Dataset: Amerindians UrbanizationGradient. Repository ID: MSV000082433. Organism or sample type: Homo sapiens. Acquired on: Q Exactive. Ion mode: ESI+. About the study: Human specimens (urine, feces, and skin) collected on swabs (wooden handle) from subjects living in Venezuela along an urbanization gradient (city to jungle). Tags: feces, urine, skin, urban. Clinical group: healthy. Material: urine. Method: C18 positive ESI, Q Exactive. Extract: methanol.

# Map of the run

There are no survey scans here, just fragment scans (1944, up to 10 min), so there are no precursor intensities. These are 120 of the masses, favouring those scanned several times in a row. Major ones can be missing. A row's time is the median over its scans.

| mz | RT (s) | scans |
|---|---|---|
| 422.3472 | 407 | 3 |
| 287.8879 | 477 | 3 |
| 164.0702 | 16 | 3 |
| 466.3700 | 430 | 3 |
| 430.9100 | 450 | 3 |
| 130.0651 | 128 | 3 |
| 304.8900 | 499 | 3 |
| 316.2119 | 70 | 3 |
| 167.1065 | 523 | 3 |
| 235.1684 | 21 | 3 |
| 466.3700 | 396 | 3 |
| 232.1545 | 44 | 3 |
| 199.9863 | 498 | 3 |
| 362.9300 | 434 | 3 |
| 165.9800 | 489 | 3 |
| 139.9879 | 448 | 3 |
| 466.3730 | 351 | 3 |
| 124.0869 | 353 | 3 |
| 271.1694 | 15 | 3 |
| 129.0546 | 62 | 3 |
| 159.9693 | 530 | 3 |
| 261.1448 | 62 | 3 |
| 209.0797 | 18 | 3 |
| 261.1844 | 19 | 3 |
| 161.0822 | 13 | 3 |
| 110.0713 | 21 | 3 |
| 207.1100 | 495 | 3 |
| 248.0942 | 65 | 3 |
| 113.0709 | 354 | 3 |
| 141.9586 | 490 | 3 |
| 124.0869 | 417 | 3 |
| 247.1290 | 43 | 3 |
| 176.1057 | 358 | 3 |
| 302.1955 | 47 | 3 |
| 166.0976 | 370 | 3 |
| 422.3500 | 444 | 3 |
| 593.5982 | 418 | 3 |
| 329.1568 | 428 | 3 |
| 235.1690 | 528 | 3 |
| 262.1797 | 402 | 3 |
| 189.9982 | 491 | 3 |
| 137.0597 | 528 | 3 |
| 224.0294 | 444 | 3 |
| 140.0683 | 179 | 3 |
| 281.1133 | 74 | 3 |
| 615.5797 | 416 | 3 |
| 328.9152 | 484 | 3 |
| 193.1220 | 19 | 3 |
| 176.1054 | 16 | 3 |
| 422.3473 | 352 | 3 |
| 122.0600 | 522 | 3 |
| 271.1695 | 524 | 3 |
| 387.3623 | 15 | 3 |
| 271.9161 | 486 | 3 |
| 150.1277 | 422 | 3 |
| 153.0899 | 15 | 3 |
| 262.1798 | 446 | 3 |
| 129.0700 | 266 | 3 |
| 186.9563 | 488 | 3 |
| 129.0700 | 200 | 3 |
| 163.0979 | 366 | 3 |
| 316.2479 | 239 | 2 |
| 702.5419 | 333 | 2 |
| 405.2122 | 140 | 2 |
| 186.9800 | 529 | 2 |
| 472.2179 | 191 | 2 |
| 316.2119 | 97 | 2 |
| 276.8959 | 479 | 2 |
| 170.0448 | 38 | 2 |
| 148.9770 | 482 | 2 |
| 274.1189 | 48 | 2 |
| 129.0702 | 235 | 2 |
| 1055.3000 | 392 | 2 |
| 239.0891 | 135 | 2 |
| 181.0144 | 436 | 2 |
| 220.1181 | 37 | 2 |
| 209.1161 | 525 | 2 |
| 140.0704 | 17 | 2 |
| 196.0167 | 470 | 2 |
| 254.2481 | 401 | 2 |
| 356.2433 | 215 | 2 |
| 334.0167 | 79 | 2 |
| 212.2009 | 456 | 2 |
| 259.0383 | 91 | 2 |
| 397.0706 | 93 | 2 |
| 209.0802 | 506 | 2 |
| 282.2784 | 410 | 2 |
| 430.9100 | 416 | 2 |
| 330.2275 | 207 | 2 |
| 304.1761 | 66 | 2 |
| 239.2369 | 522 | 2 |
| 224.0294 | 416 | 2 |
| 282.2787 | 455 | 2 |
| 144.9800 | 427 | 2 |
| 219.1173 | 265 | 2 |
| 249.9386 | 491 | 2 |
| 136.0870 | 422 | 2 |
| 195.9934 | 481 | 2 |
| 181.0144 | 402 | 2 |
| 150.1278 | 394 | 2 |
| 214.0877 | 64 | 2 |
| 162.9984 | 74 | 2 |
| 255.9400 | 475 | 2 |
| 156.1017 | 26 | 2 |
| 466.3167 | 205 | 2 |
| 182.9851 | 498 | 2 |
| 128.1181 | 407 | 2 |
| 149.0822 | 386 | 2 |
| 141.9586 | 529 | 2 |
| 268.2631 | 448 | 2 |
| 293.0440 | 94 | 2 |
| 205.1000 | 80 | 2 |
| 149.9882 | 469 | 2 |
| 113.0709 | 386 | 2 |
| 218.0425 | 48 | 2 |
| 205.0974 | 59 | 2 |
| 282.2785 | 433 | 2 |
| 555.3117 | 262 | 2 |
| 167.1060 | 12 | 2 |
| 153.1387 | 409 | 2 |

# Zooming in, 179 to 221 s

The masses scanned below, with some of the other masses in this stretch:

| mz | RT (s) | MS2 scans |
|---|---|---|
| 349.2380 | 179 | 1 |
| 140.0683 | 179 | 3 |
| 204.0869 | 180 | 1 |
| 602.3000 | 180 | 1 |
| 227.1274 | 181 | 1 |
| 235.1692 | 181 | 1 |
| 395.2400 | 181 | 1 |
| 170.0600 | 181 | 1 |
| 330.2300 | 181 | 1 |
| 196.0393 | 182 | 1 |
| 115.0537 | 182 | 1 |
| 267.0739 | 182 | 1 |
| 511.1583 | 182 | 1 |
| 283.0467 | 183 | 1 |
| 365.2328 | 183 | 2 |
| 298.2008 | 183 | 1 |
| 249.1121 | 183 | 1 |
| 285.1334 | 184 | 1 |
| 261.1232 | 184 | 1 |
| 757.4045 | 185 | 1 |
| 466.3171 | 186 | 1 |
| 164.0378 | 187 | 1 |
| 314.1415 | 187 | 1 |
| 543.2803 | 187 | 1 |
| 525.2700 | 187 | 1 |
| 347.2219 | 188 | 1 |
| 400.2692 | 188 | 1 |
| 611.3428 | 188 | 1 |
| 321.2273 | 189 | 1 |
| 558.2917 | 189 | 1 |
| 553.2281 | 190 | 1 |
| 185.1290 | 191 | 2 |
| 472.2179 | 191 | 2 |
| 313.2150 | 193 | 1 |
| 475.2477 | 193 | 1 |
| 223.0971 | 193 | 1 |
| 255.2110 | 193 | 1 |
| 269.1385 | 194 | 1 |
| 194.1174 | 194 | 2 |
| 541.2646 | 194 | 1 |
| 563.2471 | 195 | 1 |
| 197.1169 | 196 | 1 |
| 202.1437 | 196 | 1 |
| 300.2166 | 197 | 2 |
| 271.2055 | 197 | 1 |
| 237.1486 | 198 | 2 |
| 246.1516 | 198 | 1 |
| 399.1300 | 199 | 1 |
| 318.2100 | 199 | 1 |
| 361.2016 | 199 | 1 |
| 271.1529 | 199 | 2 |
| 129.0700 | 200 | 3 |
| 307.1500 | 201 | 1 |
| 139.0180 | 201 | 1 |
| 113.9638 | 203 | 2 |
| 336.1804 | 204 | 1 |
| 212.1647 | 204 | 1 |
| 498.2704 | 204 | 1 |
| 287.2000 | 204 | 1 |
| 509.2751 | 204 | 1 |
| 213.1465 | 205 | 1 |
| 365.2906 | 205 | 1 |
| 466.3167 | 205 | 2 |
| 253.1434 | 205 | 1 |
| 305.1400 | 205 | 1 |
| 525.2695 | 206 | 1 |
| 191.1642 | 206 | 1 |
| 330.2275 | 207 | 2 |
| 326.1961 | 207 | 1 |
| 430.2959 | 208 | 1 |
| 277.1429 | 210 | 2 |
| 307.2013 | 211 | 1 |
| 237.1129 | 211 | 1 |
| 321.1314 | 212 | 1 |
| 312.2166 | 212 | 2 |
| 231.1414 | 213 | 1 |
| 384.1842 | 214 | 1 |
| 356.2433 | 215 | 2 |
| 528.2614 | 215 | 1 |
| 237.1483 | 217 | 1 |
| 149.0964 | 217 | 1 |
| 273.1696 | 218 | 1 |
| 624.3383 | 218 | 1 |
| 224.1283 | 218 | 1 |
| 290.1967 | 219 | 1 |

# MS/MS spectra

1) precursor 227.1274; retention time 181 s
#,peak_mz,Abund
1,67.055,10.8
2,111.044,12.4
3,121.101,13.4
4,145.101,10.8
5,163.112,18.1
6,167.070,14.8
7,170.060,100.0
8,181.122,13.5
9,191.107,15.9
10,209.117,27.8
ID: Likely formula C12H18O4 ([M+H]+, ion C12H19O4+). A better scan would help confirm this.
Fragment ions: 67.055: C5H7+ (C7H12O4 lost) | 111.044: C6H7O2+ (C6H12O2 lost) | 121.101: C9H13+ (C3H6O4 lost) | 145.101: C11H13+ | 163.112: C11H15O+ (CH2O2 + H2O lost) | 167.070: C9H11O3+ (C3H8O lost) | 181.122: C11H17O2+ (CH2O2 lost) | 191.107: C12H15O2+ (2 H2O lost) | 209.117: C12H17O3+ (H2O lost)

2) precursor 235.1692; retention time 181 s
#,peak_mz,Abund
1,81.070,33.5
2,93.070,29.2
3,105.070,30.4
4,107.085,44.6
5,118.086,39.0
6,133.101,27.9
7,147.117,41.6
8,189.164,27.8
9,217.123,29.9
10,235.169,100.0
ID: The ion is C15H23O2+.
Fragment ions: 81.070: C6H9+ (C9H14O2 lost) | 93.070: C7H9+ (C8H14O2 lost) | 105.070: C8H9+ (C7H14O2 lost) | 107.085: C8H11+ (C7H12O2 lost) | 133.101: C10H13+ (C5H10O2 lost) | 147.117: C11H15+ (C4H8O2 lost) | 189.164: C14H21+ (CH2O2 lost) | 235.169: C15H23O2+ precursor

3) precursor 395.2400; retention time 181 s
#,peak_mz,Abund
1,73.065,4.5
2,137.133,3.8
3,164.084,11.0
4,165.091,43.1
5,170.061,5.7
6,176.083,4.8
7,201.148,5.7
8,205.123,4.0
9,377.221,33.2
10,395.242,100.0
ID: Fragments with one fitting formula: 137.133 C10H17+, 73.065 C4H9O+.

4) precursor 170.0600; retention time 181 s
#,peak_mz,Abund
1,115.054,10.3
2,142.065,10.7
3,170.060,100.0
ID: The ion is C11H8NO+.
Fragment ions: 115.054: C9H7+ (C2HNO lost) | 142.065: C10H8N+ (CO lost) | 170.060: C11H8NO+ precursor
Ranked candidates: 3-amino-2-naphthoic acid, Nc1cc2ccccc2cc1C(=O)O as [M+H-H2O]+ (0.13) | Indoleacrylic acid, O=C(O)C=Cc1c[nH]c2ccccc12 as [M+H-H2O]+ (0.04) | pyrrolo[1,2-a]indol-4-one, O=C1c2ccccc2-n2cccc21 as [M+H]+ (0.04) | 2H-indeno[1,2-c]pyrrol-4-one, O=C1c2ccccc2-c2c[nH]cc21 as [M+H]+ (0.03) | 1H-indeno[1,2-b]pyrrol-4-one, O=C1c2ccccc2-c2[nH]ccc21 as [M+H]+ (0.03) | something else (0.73)

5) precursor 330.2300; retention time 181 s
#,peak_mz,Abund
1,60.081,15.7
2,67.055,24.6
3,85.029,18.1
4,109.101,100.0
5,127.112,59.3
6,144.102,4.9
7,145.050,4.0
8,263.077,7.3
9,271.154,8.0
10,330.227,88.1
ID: Likely formula C17H31NO5 ([M+H]+, ion C17H32NO5+).
Fragment ions: 60.081: C3H10N+ | 67.055: C5H7+ | 85.029: C4H5O2+ | 109.101: C8H13+ | 127.112: C8H15O+ | 144.102: C7H14NO2+ (C10H18O3 lost) | 145.050: C6H9O4+ (C11H23NO lost) | 271.154: C14H23O5+ (C3H9N lost) | 330.227: C17H32NO5+ precursor

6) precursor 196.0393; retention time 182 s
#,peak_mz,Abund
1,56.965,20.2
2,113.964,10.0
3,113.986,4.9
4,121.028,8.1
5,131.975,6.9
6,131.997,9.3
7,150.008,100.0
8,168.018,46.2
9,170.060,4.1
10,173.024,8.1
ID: Probably not a sample metabolite as such: calcium adduct ion, CaC6H10N3O2+.

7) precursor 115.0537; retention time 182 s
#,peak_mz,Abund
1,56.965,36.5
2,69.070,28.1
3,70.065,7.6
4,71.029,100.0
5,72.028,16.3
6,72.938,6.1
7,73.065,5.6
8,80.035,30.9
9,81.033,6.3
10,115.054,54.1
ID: Tentative composition C9H7+. Another ion of the same compound would help confirm this. Much of the strong signal is not assigned to this ion.

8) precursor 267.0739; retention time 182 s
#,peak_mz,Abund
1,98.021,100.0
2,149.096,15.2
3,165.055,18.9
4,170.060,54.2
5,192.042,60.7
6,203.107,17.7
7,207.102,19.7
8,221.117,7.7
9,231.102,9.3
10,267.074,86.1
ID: Likely formula C13H12N2O3 ([M+Na]+, ion C13H12N2NaO3+).
Fragment ions: 98.021: C2H5NNaO2+ (C11H7NO lost) | 165.055: C9H9O3+ (C4H3N2Na lost) | 170.060: C11H8NO+ (C2H4NNaO2 lost) | 192.042: C11H7NNaO+ (C2H5NO2 lost) | 267.074: C13H12N2NaO3+ precursor
Ranked candidates for C13H12N2O3 [M+Na]+: Indolyl-3-acryloylglycine, O=C(O)CNC(=O)C=Cc1c[nH]c2ccccc12 (0.18) | 2-[3-(1H-indol-2-yl)prop-2-enoylamino]acetic acid, O=C(O)CNC(=O)C=Cc1cc2ccccc2[nH]1 (0.18) | something else (0.64)

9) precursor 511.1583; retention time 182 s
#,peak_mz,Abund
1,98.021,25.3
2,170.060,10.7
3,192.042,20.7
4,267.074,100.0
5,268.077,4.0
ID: Elutes with scan 8, and together they fit one molecule, C13H12N2O3, as [M+Na]+ there and [2M+Na]+ here. So this ion is probably C26H24N4NaO6+.
Fragment ions: 98.021: C2H5NNaO2+ | 170.060: C11H8NO+ | 192.042: C11H7NNaO+

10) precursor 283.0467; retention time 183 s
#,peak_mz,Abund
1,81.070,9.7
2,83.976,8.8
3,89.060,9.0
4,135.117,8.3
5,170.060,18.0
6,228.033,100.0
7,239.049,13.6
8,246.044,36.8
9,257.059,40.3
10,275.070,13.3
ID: Fragments with one fitting formula: 89.060 C4H9O2+, 81.070 C6H9+.

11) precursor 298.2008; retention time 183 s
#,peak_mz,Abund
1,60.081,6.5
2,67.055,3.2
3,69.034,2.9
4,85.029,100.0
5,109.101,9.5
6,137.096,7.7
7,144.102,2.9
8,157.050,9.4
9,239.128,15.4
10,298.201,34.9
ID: [M+H]+ of CAR 9:2, C16H27NO4 (rule-based lipid annotation).
Fragment ions: 60.081: C3H10N+ | 85.029: C4H5O2+ | 109.101: C8H13+ (C8H15NO4 lost) | 137.096: C9H13O+ (C7H15NO3 lost) | 157.050: C7H9O4+ (C9H19N lost) | 239.128: C13H19O4+ (C3H9N lost) | 298.201: C16H28NO4+ precursor

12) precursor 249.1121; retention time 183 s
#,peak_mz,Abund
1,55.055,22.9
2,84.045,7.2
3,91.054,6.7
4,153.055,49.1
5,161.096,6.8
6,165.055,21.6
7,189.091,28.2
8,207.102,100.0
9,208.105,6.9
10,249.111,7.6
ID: The ion is C14H17O4+.
Fragment ions: 55.055: C4H7+ (C10H10O4 lost) | 91.054: C7H7+ (C7H10O4 lost) | 153.055: C8H9O3+ (C6H8O lost) | 161.096: C11H13O+ (C3H4O3 lost) | 165.055: C9H9O3+ (C5H8O lost) | 189.091: C12H13O2+ (C2H4O2 lost) | 207.102: C12H15O3+ (C2H2O lost) | 249.111: C14H17O4+ precursor

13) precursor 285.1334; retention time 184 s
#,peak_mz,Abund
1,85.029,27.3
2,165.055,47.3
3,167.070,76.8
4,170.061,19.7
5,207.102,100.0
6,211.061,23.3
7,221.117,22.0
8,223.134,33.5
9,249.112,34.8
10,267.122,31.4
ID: Likely formula C14H20O6 ([M+H]+, ion C14H21O6+).
Fragment ions: 85.029: C4H5O2+ | 165.055: C9H9O3+ (C5H12O3 lost) | 167.070: C9H11O3+ (C5H10O3 lost) | 207.102: C12H15O3+ (C2H6O3 lost) | 211.061: C10H11O5+ (C4H10O lost) | 221.117: C13H17O3+ (CH2O2 + H2O lost) | 223.134: C13H19O3+ (CH2O3 lost) | 249.112: C14H17O4+ (2 H2O lost) | 267.122: C14H19O5+ (H2O lost)
Ranked candidates for C14H20O6 [M+H]+: Cc1c(CCCC(C)O)oc(CCC(=O)O)c1C(=O)O (0.21) | something else (0.79)

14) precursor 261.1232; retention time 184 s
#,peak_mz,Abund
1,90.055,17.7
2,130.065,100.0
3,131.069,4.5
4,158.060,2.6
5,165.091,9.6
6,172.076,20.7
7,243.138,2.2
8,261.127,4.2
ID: The ion is C14H17N2O3+.
Fragment ions: 90.055: C3H8NO2+ (C11H9NO lost) | 130.065: C9H8N+ (C5H9NO3 lost) | 165.091: C10H13O2+ (C4H4N2O lost) | 172.076: C11H10NO+ (C3H7NO2 lost)

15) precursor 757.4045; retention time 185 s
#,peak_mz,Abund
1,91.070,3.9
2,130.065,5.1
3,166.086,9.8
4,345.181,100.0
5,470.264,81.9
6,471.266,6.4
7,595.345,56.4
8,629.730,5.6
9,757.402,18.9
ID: Tentative composition C39H57N4O11+.
Fragment ions: 130.065: C9H8N+ | 166.086: C9H12NO2+ | 345.181: C19H25N2O4+ | 470.264: C26H36N3O5+ | 595.345: C32H51O10+ (C7H6N4O lost) | 757.402: C39H57N4O11+ precursor

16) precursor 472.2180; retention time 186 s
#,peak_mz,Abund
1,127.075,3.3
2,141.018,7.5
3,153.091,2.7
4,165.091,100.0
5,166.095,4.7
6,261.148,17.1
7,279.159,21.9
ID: [M+NH4]+ of C22H30O10; probably alpha-CEHC glucuronide, Cc1c(C)c2c(c(C)c1OC1OC(C(=O)O)C(O)C(O)C1O)CCC(C)(CCC(=O)O)O2 or a near isomer. Class: Organooxygen compounds.
Fragment ions: 141.018: C6H5O4+ | 165.091: C10H13O2+ | 261.148: C16H21O3+ | 279.159: C16H23O4+ (C6H11NO6 lost)
Ranked candidates for C22H30O10 [M+NH4]+: alpha-CEHC glucuronide, Cc1c(C)c2c(c(C)c1OC1OC(C(=O)O)C(O)C(O)C1O)CCC(C)(CCC(=O)O)O2 (0.36) | something else (0.64)

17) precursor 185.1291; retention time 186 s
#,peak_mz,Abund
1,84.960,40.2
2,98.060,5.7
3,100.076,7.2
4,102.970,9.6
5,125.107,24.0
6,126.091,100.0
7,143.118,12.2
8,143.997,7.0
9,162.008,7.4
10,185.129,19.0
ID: Likely formula C9H16N2O2 ([M+H]+, ion C9H17N2O2+).
Fragment ions: 98.060: C5H8NO+ (C4H9NO lost) | 100.076: C5H10NO+ (C4H7NO lost) | 125.107: C7H13N2+ (C2H4O2 lost) | 126.091: C7H12NO+ (C2H5NO lost) | 143.118: C7H15N2O+ (C2H2O lost) | 185.129: C9H17N2O2+ precursor
Ranked candidates for C9H16N2O2 [M+H]+: N-[3-(2-oxopyrrolidin-1-yl)propyl]acetamide, CC(=O)NCCCN1CCCC1=O (0.51) | something else (0.49)

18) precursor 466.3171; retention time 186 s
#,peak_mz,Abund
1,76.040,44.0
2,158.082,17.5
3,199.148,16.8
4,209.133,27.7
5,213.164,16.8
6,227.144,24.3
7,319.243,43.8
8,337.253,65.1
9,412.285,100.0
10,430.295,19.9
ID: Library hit: glycocholic acid; C26H43NO6; [M+H]+; CC(CCC(O)=NCC(=O)O)C1CCC2C3C(O)CC4CC(O)CCC4(C)C3CC(O)C12C.
Fragment ions: 76.040: C2H6NO2+ | 158.082: C7H12NO3+ from *C(C)CCC(O)=NCC(=O)O | 199.148: C15H19+ | 209.133: C16H17+ | 213.164: C16H21+ | 227.144: C16H19O+ | 319.243: C24H31+ | 337.253: C24H33O+ | 412.285: C26H38NO3+ (3 H2O lost) | 430.295: C26H40NO4+ (2 H2O lost)

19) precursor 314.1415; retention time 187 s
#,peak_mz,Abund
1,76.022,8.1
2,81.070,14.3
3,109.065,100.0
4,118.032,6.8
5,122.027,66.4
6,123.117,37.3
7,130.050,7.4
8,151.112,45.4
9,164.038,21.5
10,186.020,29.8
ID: Likely formula C15H23NO4S ([M+H]+, ion C15H24NO4S+).
Fragment ions: 76.022: C2H6NS+ | 81.070: C6H9+ | 109.065: C7H9O+ | 118.032: C4H8NOS+ (C11H16O3 lost) | 122.027: C3H8NO2S+ (C12H16O2 lost) | 123.117: C9H15+ (C6H9NO4S lost) | 130.050: C5H8NO3+ (C10H16OS lost) | 151.112: C10H15O+ (C5H9NO3S lost) | 164.038: C5H10NO3S+ (C10H14O lost)

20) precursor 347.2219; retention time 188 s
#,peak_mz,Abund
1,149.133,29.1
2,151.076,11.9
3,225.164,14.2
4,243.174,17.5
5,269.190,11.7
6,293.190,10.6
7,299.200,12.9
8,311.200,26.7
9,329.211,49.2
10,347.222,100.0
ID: The ion is C21H31O4+.
Fragment ions: 149.133: C11H17+ (C10H14O4 lost) | 151.076: C9H11O2+ (C12H20O2 lost) | 225.164: C17H21+ (C4H10O4 lost) | 243.174: C17H23O+ (C4H8O3 lost) | 269.190: C19H25O+ (C2H6O3 lost) | 293.190: C21H25O+ (3 H2O lost) | 299.200: C20H27O2+ (CH4O2 lost) | 311.200: C21H27O2+ (2 H2O lost) | 329.211: C21H29O3+ (H2O lost) | 347.222: C21H31O4+ precursor

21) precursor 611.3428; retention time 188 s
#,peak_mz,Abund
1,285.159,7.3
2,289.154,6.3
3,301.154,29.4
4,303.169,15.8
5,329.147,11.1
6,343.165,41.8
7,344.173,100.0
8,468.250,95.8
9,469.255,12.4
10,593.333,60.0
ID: Likely formula C33H46N4O7 ([M+H]+, ion C33H47N4O7+).
Fragment ions: 285.159: C17H21N2O2+ | 289.154: C16H21N2O3+ | 301.154: C17H21N2O3+ | 303.169: C17H23N2O3+ | 343.165: C19H23N2O4+ | 344.173: C19H24N2O4+• | 468.250: C26H34N3O5+ (C7H13NO2 lost) | 593.333: C33H45N4O6+ (H2O lost)

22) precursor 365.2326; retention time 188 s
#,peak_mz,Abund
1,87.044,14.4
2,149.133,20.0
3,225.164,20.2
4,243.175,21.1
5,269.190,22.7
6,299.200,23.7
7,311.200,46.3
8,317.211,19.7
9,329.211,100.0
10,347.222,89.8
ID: The ion is C21H33O5+.
Fragment ions: 87.044: C4H7O2+ | 149.133: C11H17+ | 243.175: C17H23O+ (C4H10O4 lost) | 269.190: C19H25O+ | 299.200: C20H27O2+ | 311.200: C21H27O2+ (3 H2O lost) | 317.211: C20H29O3+ (CH4O2 lost) | 329.211: C21H29O3+ (2 H2O lost) | 347.222: C21H31O4+ (H2O lost)

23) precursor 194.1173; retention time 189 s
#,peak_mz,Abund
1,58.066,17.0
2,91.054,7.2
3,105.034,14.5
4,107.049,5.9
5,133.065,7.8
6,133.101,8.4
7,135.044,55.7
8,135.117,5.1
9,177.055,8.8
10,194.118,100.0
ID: The ion is C11H16NO2+.
Fragment ions: 91.054: C7H7+ (C4H9NO2 lost) | 105.034: C7H5O+ (C4H11NO lost) | 107.049: C7H7O+ (C4H9NO lost) | 133.065: C9H9O+ (C2H7NO lost) | 133.101: C10H13+ (CH3NO2 lost) | 135.044: C8H7O2+ (C3H9N lost) | 135.117: C10H15+ (CHNO2 lost) | 194.118: C11H16NO2+ precursor

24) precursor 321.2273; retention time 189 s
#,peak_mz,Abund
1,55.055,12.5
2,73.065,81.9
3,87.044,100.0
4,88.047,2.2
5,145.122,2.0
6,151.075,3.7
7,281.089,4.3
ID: Likely formula C16H32O6 ([M+H]+, ion C16H33O6+).
Fragment ions: 55.055: C4H7+ | 73.065: C4H9O+ | 87.044: C4H7O2+

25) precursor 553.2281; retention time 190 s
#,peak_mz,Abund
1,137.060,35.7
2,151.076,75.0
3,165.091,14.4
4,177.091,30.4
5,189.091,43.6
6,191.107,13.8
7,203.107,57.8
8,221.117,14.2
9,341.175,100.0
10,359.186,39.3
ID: Likely formula C27H36O12 ([M+H]+, ion C27H37O12+).
Fragment ions: 137.060: C8H9O2+ | 151.076: C9H11O2+ | 165.091: C10H13O2+ | 177.091: C11H13O2+ | 189.091: C12H13O2+ | 191.107: C12H15O2+ | 203.107: C13H15O2+ | 221.117: C13H17O3+ | 341.175: C21H25O4+ | 359.186: C21H27O5+ (C6H10O7 lost)

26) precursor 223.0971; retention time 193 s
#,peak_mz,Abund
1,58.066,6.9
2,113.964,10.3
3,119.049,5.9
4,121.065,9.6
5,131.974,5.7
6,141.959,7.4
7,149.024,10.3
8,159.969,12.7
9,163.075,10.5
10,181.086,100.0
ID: The ion is C12H15O4+. May be an in-source fragment.
Fragment ions: 119.049: C8H7O+ (C4H8O3 lost) | 121.065: C8H9O+ (C4H6O3 lost) | 149.024: C8H5O3+ (C4H10O lost) | 163.075: C10H11O2+ (C2H4O2 lost) | 181.086: C10H13O3+ (C2H2O lost)

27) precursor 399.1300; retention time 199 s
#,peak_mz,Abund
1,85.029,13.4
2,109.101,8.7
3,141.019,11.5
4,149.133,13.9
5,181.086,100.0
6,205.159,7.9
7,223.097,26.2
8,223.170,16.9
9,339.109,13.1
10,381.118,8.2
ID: The ion is C18H23O10+.
Fragment ions: 85.029: C4H5O2+ | 109.101: C8H13+ | 141.019: C6H5O4+ | 149.133: C11H17+ | 181.086: C10H13O3+ | 205.159: C14H21O+ (C4H2O9 lost) | 223.097: C12H15O4+ (C6H8O6 lost) | 339.109: C16H19O8+ (C2H4O2 lost) | 381.118: C18H21O9+ (H2O lost)

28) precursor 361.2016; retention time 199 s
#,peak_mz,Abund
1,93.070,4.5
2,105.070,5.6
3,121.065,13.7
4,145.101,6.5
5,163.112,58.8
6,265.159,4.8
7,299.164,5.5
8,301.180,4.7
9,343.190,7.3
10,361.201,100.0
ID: Level 2: Cortisone | C21H28O5 | [M+H]+ | CC12CCC(=O)C=C1CCC1C2C(=O)CC2(C)C1CCC2(O)C(=O)CO.
Fragment ions: 93.070: C7H9+ | 105.070: C8H9+ | 121.065: C8H9O+ | 145.101: C11H13+ | 163.112: C11H15O+ (C10H14O4 lost) | 265.159: C19H21O+ | 299.164: C19H23O3+ (C2H6O2 lost) | 301.180: C19H25O3+ from *C1(O)CCC2C3CCC4=CC(=O)CCC4(C)C3C(=O)CC21C | 343.190: C21H27O4+ (H2O lost) | 361.201: C21H29O5+ precursor

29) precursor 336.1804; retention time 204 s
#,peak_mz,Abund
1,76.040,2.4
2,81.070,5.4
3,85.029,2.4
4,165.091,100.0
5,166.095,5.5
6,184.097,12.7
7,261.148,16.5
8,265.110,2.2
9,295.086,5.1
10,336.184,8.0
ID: Likely formula C18H25NO5 ([M+H]+, ion C18H26NO5+).
Fragment ions: 81.070: C6H9+ | 165.091: C10H13O2+ (C8H13NO3 lost) | 184.097: C9H14NO3+ (C9H12O2 lost) | 261.148: C16H21O3+ (C2H5NO2 lost) | 336.184: C18H26NO5+ precursor
Ranked candidates for C18H25NO5 [M+H]+: alpha-CEHC glycine, Cc1c(C)c2c(c(C)c1O)CCC(C)(CCC(=O)NCC(=O)O)O2 (0.47) | something else (0.53)

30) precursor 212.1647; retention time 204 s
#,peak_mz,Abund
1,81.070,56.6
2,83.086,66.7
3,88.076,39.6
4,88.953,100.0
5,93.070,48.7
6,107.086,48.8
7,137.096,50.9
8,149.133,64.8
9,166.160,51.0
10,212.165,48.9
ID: The ion is C12H22NO2+.
Fragment ions: 81.070: C6H9+ (C6H13NO2 lost) | 83.086: C6H11+ (C6H11NO2 lost) | 88.076: C4H10NO+ (C8H12O lost) | 93.070: C7H9+ (C5H13NO2 lost) | 107.086: C8H11+ (C4H11NO2 lost) | 137.096: C9H13O+ (C3H9NO lost) | 149.133: C11H17+ (CH5NO2 lost) | 166.160: C11H20N+ (CH2O2 lost) | 212.165: C12H22NO2+ precursor

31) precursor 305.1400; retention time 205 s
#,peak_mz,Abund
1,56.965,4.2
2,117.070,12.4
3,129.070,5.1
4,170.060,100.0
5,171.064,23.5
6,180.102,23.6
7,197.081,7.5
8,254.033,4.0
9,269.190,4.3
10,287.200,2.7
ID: Fragments with one fitting formula: 129.070 C10H9+, 117.070 C9H9+.

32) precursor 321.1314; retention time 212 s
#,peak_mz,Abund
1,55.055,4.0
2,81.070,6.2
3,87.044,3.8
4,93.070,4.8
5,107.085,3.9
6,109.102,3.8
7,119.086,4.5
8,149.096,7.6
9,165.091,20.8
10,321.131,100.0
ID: Tentative composition C15H22NaO6+. A better scan would help confirm this.
Fragment ions: 55.055: C4H7+ | 81.070: C6H9+ | 87.044: C4H7O2+ | 93.070: C7H9+ | 107.085: C8H11+ | 109.102: C8H13+ | 119.086: C9H11+ | 149.096: C10H13O+ (C5H9NaO5 lost) | 165.091: C10H13O2+ (C5H9NaO4 lost) | 321.131: C15H22NaO6+ precursor

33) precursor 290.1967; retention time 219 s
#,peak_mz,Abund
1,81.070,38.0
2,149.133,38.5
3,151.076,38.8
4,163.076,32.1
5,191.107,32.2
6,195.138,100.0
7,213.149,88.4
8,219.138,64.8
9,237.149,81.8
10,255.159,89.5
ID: The ion is C14H28NO5+.
Fragment ions: 81.070: C6H9+ | 149.133: C11H17+ | 151.076: C9H11O2+ | 191.107: C12H15O2+ | 195.138: C12H19O2+ | 213.149: C12H21O3+ (C2H7NO2 lost) | 219.138: C14H19O2+ | 237.149: C14H21O3+ (2 H2O + NH3 lost) | 255.159: C14H23O4+ (H2O + NH3 lost)

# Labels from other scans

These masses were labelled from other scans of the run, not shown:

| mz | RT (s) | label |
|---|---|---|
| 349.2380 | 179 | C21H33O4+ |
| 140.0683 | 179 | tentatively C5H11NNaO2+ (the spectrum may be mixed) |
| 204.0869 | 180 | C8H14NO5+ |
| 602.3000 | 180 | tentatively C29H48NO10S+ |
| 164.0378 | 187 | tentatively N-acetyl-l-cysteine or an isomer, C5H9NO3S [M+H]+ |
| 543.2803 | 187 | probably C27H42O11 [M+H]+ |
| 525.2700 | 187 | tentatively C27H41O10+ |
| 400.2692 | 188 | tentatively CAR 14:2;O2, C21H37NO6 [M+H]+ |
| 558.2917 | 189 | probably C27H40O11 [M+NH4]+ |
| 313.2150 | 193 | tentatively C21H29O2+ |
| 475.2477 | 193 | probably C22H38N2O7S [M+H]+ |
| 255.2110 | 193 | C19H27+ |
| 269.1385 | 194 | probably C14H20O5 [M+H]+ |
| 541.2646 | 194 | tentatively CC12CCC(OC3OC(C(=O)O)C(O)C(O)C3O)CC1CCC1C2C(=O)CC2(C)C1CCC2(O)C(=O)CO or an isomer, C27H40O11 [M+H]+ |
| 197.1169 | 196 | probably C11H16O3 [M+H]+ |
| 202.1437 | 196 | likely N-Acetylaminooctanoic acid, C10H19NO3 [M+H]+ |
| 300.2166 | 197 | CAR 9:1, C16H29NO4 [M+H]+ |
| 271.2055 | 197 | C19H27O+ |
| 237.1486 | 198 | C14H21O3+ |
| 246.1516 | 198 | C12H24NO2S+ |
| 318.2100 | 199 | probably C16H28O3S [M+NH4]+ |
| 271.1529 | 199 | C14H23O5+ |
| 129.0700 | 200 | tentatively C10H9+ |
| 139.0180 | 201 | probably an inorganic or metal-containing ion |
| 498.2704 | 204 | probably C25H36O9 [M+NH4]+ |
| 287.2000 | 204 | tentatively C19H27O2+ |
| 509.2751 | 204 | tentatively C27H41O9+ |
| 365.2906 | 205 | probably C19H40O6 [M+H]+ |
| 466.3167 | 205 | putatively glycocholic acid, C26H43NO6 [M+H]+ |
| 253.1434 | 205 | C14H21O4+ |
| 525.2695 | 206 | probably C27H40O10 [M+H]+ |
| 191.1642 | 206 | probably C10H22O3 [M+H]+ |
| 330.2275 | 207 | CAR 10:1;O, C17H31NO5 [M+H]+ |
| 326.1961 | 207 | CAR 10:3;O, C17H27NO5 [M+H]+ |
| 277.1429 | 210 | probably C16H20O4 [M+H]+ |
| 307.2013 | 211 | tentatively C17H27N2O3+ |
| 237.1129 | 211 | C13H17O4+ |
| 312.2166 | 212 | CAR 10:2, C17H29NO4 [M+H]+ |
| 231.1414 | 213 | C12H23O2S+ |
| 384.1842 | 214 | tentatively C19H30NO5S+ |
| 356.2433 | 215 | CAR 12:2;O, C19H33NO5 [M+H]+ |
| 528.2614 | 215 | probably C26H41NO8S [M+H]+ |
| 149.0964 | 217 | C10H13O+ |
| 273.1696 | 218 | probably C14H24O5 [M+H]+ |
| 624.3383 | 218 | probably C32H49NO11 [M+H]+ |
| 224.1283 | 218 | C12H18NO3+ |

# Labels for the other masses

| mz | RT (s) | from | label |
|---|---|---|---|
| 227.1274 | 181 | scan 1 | probably C12H18O4 [M+H]+ |
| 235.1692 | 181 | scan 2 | C15H23O2+ |
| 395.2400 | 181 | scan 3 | unassigned |
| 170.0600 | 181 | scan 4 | C11H8NO+ |
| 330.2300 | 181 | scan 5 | probably C17H31NO5 [M+H]+ |
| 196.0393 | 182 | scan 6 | probably a calcium adduct ion |
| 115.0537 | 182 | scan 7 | tentatively C9H7+ (the spectrum may be mixed) |
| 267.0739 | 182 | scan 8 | probably C13H12N2O3 [M+Na]+ |
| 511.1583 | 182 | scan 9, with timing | probably [2M+Na]+ of the molecule that gives 267.0739 (C13H12N2O3) |
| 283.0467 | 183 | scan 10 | unassigned |
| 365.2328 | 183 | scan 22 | C21H33O5+ |
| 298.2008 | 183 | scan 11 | CAR 9:2, C16H27NO4 [M+H]+ |
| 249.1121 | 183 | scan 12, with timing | probably [M+H-2H2O]+ of the molecule that gives 285.1334 (C14H20O6) |
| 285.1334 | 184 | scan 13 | probably C14H20O6 [M+H]+ |
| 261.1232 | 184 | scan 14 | C14H17N2O3+ |
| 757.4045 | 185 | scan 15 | tentatively C39H57N4O11+ |
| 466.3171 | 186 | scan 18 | putatively glycocholic acid, C26H43NO6 [M+H]+ |
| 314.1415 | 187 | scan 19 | probably C15H23NO4S [M+H]+ |
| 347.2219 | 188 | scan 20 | C21H31O4+ |
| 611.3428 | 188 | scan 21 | probably C33H46N4O7 [M+H]+ |
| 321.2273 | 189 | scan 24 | probably C16H32O6 [M+H]+ |
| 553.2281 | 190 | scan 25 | probably C27H36O12 [M+H]+ |
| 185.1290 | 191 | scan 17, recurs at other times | probably C9H16N2O2 [M+H]+ (perhaps background, or a peak's tail) |
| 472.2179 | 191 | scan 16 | likely alpha-CEHC glucuronide or an isomer, C22H30O10 [M+NH4]+ |
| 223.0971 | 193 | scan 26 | C12H15O4+ |
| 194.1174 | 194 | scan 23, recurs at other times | C11H16NO2+ (perhaps background, or a peak's tail) |
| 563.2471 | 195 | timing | probably [M+Na]+ of the molecule that gives 541.2646 (C27H40O11) |
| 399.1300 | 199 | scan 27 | C18H23O10+ |
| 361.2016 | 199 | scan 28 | putatively Cortisone, C21H28O5 [M+H]+ |
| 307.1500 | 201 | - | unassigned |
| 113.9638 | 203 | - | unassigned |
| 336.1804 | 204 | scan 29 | probably C18H25NO5 [M+H]+ |
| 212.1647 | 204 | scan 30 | C12H22NO2+ |
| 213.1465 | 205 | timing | probably [M+Na]+ of the molecule that gives 191.1642 (C10H22O3) |
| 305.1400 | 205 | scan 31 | unassigned |
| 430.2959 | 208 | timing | probably [M+H-2H2O]+ of the molecule that gives 466.3167 (putatively glycocholic acid) |
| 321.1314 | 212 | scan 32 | tentatively C15H22NaO6+ |
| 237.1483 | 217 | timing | probably [M+H-2H2O]+ of the molecule that gives 273.1696 (C14H24O5) |
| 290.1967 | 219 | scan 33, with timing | probably [M+NH4]+ of the molecule that gives 273.1696 (C14H24O5) |

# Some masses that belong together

- At 182 s, 2 masses probably come from one molecule, C13H12N2O3: 267.0739 [M+Na]+ and 511.1583 [2M+Na]+.
- At 184 s, 2 masses probably come from one molecule, C14H20O6: 285.1334 [M+H]+ and 249.1121 [M+H-2H2O]+.
- At 194 s, 2 masses probably come from one molecule, tentatively CC12CCC(OC3OC(C(=O)O)C(O)C(O)C3O)CC1CCC1C2C(=O)CC2(C)C1CCC2(O)C(=O)CO or an isomer (C27H40O11): 541.2646 [M+H]+ and 563.2471 [M+Na]+.
- At 205 s, 2 masses probably come from one molecule, putatively glycocholic acid (C26H43NO6): 466.3167 [M+H]+ and 430.2959 [M+H-2H2O]+.
- At 206 s, 2 masses probably come from one molecule, C10H22O3: 191.1642 [M+H]+ and 213.1465 [M+Na]+.
- At 218 s, 3 masses probably come from one molecule, C14H24O5: 273.1696 [M+H]+, 290.1967 [M+NH4]+ and 237.1483 [M+H-2H2O]+.